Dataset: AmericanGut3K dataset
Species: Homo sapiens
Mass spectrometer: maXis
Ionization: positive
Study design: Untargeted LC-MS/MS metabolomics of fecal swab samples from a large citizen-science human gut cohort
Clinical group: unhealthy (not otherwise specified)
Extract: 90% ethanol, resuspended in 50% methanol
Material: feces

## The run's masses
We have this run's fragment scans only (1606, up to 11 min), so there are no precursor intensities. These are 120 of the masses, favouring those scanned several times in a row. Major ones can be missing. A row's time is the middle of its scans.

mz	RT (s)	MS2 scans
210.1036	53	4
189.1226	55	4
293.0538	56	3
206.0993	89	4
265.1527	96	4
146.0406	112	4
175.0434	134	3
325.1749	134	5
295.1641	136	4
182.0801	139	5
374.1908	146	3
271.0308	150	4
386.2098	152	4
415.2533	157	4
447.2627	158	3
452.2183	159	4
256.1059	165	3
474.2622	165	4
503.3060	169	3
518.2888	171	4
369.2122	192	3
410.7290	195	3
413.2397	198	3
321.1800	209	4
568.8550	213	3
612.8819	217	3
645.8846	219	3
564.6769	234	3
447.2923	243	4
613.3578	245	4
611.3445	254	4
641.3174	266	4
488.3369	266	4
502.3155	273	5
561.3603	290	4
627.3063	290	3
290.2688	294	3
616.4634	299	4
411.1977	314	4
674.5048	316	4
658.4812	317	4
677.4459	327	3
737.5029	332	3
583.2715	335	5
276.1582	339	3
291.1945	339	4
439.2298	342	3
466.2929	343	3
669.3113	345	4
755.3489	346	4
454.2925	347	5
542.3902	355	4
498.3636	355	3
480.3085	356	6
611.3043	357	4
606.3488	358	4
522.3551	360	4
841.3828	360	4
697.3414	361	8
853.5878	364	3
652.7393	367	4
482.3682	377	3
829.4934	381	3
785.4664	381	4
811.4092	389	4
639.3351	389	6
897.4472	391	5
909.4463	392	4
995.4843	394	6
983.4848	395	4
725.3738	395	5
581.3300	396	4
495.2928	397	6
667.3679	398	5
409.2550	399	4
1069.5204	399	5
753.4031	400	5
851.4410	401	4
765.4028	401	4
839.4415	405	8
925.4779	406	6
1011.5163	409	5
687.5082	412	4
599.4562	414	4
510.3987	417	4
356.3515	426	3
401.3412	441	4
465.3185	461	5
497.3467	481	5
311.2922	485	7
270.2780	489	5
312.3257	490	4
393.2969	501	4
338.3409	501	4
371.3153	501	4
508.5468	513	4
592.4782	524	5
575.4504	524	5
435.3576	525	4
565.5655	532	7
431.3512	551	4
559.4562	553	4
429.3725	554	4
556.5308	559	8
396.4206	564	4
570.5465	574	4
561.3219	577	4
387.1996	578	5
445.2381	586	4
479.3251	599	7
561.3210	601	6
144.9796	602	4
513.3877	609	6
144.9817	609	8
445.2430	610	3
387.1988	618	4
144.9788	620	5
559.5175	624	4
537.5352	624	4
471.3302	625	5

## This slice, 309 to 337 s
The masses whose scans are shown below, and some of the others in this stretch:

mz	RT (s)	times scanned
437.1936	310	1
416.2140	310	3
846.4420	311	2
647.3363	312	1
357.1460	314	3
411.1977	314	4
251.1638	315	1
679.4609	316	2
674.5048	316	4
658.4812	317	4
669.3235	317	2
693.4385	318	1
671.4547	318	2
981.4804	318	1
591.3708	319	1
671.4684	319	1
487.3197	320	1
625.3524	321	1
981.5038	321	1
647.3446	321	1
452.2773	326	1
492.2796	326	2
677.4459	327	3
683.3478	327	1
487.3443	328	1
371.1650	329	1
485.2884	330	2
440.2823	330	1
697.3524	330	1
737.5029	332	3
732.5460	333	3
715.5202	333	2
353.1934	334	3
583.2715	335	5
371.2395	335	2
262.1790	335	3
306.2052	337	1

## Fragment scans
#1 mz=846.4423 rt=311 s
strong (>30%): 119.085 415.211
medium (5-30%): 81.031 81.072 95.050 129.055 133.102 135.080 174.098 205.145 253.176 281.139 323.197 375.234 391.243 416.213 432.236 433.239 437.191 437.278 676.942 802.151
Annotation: Ion formula probably C48H64NO12+. This ion alone may not settle the call.
Annotated peaks:
- 437.191: C33H25O+
- 432.236: C24H34NO6+
- 415.211: C24H31O6+
- 391.243: C30H31+
- 281.139: C15H21O5+
- 135.080: C9H11O+
- 133.102: C10H13+
- 129.055: C6H9O3+
- 119.085: C9H11+
- 95.050: C6H7O+

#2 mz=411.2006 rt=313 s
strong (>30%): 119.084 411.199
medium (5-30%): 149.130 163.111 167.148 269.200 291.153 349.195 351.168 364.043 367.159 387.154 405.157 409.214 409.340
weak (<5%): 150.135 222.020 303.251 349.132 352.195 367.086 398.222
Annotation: Ion formula probably C19H32NaO8+. A better scan would help confirm this.

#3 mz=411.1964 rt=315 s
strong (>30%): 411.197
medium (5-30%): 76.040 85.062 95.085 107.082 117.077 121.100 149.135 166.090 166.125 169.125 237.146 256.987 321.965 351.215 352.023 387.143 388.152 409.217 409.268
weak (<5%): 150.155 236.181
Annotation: Ion formula probably C19H32NaO8+. A better scan would help confirm this.

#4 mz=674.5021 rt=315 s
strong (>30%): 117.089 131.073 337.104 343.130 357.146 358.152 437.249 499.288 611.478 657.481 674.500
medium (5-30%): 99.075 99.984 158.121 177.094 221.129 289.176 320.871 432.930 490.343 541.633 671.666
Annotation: Ion formula probably C33H72NO12+. A better scan would help confirm this. Much of the strong signal is not assigned to this ion.

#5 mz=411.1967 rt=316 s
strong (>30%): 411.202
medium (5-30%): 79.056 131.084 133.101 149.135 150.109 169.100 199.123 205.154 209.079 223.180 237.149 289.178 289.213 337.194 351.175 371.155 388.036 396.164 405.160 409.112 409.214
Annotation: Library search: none. No formula scored well. Neutral losses: C2H4O2 to 351.175, C2H2O3 to 337.194. Fragments with one fitting formula: 133.101 C10H13+.

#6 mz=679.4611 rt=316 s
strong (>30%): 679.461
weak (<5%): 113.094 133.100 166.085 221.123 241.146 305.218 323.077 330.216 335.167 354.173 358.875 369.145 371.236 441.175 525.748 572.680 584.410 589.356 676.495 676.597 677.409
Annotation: Ion formula probably C33H68NaO12+. This ion alone may not settle the call.

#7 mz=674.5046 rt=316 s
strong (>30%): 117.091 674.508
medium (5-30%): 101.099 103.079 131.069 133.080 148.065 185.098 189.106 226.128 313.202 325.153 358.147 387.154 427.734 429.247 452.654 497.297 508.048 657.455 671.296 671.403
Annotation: Composition C33H72NO12+; not identified further. A better scan would help confirm this.

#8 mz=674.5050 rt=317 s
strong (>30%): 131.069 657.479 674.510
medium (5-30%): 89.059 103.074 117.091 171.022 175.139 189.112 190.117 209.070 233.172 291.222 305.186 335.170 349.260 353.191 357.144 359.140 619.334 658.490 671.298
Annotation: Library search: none. No formula scored well. Neutral losses: NH3 to 657.479. Fragments with one fitting formula: 117.091 C6H13O2+, 89.059 C4H9O2+. Commonly read as 89.059 (polyethylene glycol unit), though other structures fit.

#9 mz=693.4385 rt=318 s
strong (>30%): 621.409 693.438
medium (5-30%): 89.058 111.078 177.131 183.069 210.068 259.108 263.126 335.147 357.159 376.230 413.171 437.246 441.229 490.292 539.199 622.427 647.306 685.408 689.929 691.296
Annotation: Ion formula probably C33H66NaO13+. This ion alone may not settle the call.

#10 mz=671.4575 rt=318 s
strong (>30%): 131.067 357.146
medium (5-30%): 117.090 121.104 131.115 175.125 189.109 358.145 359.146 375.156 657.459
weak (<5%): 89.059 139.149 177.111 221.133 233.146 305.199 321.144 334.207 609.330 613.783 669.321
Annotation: Ion formula probably C33H67O13+. This ion alone may not settle the call.

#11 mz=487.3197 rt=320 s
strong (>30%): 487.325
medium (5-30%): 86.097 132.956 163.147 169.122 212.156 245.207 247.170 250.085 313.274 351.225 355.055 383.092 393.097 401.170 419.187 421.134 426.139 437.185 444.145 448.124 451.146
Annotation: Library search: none. No formula scored well. Fragments with one fitting formula: 163.147 C12H19+, 86.097 C5H12N+. Commonly read as 86.097 (leucine or isoleucine immonium), though other structures fit.

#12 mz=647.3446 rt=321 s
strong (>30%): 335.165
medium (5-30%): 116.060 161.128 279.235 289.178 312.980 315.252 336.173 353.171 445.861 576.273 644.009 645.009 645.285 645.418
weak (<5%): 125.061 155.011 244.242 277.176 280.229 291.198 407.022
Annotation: Ion formula probably C35H51O11+. A better scan would help confirm this.
Annotated peaks:
- 336.173: C22H24O3+•
- 335.165: C22H23O3+
- 315.252: C18H35O4+
- 289.178: C18H25O3+

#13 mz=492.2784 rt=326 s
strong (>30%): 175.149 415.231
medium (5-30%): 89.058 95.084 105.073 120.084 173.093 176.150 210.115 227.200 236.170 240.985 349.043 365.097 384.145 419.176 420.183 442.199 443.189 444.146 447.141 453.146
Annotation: Ion formula probably C23H42NO10+. A better scan would help confirm this.

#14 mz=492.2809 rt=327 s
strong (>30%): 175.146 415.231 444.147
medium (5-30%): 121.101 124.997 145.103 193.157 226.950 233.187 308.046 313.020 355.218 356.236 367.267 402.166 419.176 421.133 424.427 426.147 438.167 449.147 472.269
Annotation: Ion formula probably C23H42NO10+. A better scan would help confirm this. Much of the strong signal is not assigned to this ion.

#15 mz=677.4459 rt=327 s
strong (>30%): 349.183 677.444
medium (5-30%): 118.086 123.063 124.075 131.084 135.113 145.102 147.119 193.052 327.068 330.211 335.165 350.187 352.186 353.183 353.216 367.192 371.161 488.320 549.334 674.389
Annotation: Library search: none. No formula scored well. Fragments with one fitting formula: 118.086 C5H12NO2+.

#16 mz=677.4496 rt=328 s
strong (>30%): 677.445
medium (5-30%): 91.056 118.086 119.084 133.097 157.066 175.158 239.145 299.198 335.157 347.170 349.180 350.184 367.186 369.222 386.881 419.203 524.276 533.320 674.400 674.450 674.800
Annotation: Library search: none. No formula scored well. Fragments with one fitting formula: 118.086 C5H12NO2+.

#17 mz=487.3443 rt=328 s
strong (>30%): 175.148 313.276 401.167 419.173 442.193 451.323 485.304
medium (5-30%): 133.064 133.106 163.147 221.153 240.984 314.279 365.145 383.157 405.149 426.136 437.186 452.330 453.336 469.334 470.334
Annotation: Ion formula probably C30H47O5+. A better scan would help confirm this. Much of the strong signal is not assigned to this ion.

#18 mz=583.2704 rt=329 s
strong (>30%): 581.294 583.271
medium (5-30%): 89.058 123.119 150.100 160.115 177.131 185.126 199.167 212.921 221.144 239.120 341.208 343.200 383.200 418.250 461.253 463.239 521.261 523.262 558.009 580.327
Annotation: Ion formula probably C27H44NaO12+. A better scan would help confirm this.

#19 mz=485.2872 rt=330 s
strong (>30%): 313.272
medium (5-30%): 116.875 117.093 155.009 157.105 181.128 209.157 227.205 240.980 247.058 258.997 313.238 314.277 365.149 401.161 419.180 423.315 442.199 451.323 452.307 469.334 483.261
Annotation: Probably LPG 16:0, C22H45O9P, as [M+H]+.
Annotated peaks:
- 313.272: C19H37O3+
- 313.238: C18H33O4+
- 247.058: C6H16O8P+
- 155.009: C3H8O5P+

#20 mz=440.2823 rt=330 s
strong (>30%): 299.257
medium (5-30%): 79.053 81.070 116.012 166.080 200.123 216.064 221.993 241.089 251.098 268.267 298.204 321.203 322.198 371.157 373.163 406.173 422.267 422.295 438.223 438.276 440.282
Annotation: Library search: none. No formula scored well. Fragments with one fitting formula: 81.070 C6H9+, 79.053 C6H7+.

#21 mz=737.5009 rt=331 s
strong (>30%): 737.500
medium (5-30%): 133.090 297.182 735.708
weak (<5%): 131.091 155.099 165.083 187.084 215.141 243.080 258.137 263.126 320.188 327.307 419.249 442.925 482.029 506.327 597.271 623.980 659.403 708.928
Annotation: Composition C36H74NaO13+; not identified further. This ion alone may not settle the call.

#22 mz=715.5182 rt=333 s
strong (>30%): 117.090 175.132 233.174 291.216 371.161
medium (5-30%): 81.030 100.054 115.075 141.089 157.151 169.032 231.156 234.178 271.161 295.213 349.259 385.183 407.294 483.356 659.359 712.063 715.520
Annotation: [M+H]+ of C36H74O13, probably PPG (12), CC(O)COC(C)COC(C)COC(C)COC(C)COC(C)COC(C)COC(C)COC(C)COC(C)COC(C)COC(C)CO. Likely class: Organooxygen compounds.
Annotated peaks:
- 715.520: C36H75O13+ precursor
- 385.183: C19H29O8+
- 349.259: C18H37O6+
- 291.216: C15H31O5+
- 233.174: C12H25O4+
- 175.132: C9H19O3+
- 117.090: C6H13O2+
- 115.075: C6H11O2+
Ranked candidates for C36H74O13 [M+H]+:
- 0.83 PPG (12), CC(O)COC(C)COC(C)COC(C)COC(C)COC(C)COC(C)COC(C)COC(C)COC(C)COC(C)COC(C)CO
- 0.17 not listed

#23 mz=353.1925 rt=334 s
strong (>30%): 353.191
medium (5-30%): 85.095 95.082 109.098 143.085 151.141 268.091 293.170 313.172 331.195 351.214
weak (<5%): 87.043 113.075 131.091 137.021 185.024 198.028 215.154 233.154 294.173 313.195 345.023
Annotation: Ion formula probably C17H30NaO6+. A better scan would help confirm this.

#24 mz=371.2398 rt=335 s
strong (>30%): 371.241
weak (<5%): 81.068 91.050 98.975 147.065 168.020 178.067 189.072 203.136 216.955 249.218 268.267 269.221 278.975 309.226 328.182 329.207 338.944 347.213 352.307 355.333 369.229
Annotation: Ion formula probably C18H36NaO6+. A better scan would help confirm this.

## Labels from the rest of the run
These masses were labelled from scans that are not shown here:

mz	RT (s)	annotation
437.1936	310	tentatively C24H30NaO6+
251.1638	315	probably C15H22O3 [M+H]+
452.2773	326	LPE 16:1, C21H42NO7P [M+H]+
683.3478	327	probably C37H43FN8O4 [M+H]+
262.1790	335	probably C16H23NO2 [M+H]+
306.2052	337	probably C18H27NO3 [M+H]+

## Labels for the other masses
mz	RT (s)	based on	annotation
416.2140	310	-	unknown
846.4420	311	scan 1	tentatively C48H64NO12+
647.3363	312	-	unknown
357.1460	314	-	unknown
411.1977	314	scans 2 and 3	tentatively C19H32NaO8+
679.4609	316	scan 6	tentatively C33H68NaO12+
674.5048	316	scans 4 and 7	tentatively C33H72NO12+ (the spectrum may be mixed)
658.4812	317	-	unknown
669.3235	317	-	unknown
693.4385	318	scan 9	tentatively C33H66NaO13+
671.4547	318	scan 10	tentatively C33H67O13+
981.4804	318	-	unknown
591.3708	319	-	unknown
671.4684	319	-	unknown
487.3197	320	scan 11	unknown
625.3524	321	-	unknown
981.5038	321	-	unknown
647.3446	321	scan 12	tentatively C35H51O11+
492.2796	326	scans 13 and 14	tentatively C23H42NO10+
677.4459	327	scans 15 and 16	unknown
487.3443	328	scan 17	tentatively C30H47O5+ (the spectrum may be mixed)
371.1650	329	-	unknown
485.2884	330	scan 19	likely LPG 16:0, C22H45O9P [M+H]+
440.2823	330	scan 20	unknown
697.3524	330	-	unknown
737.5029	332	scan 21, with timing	probably [M+Na]+ of the molecule that gives 715.5202 (likely PPG (12)), usually a lab contaminant
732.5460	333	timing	probably [M+NH4]+ of the molecule that gives 715.5202 (likely PPG (12)), usually a lab contaminant
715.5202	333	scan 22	likely PPG (12), C36H74O13 [M+H]+, usually a lab contaminant
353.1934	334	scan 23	tentatively C17H30NaO6+
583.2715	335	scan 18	tentatively C27H44NaO12+
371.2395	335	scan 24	tentatively C18H36NaO6+

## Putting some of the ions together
- At 333 s, 3 masses probably come from one molecule, likely PPG (12) (C36H74O13), usually a lab contaminant: 715.5202 [M+H]+, 737.5029 [M+Na]+ and 732.5460 [M+NH4]+.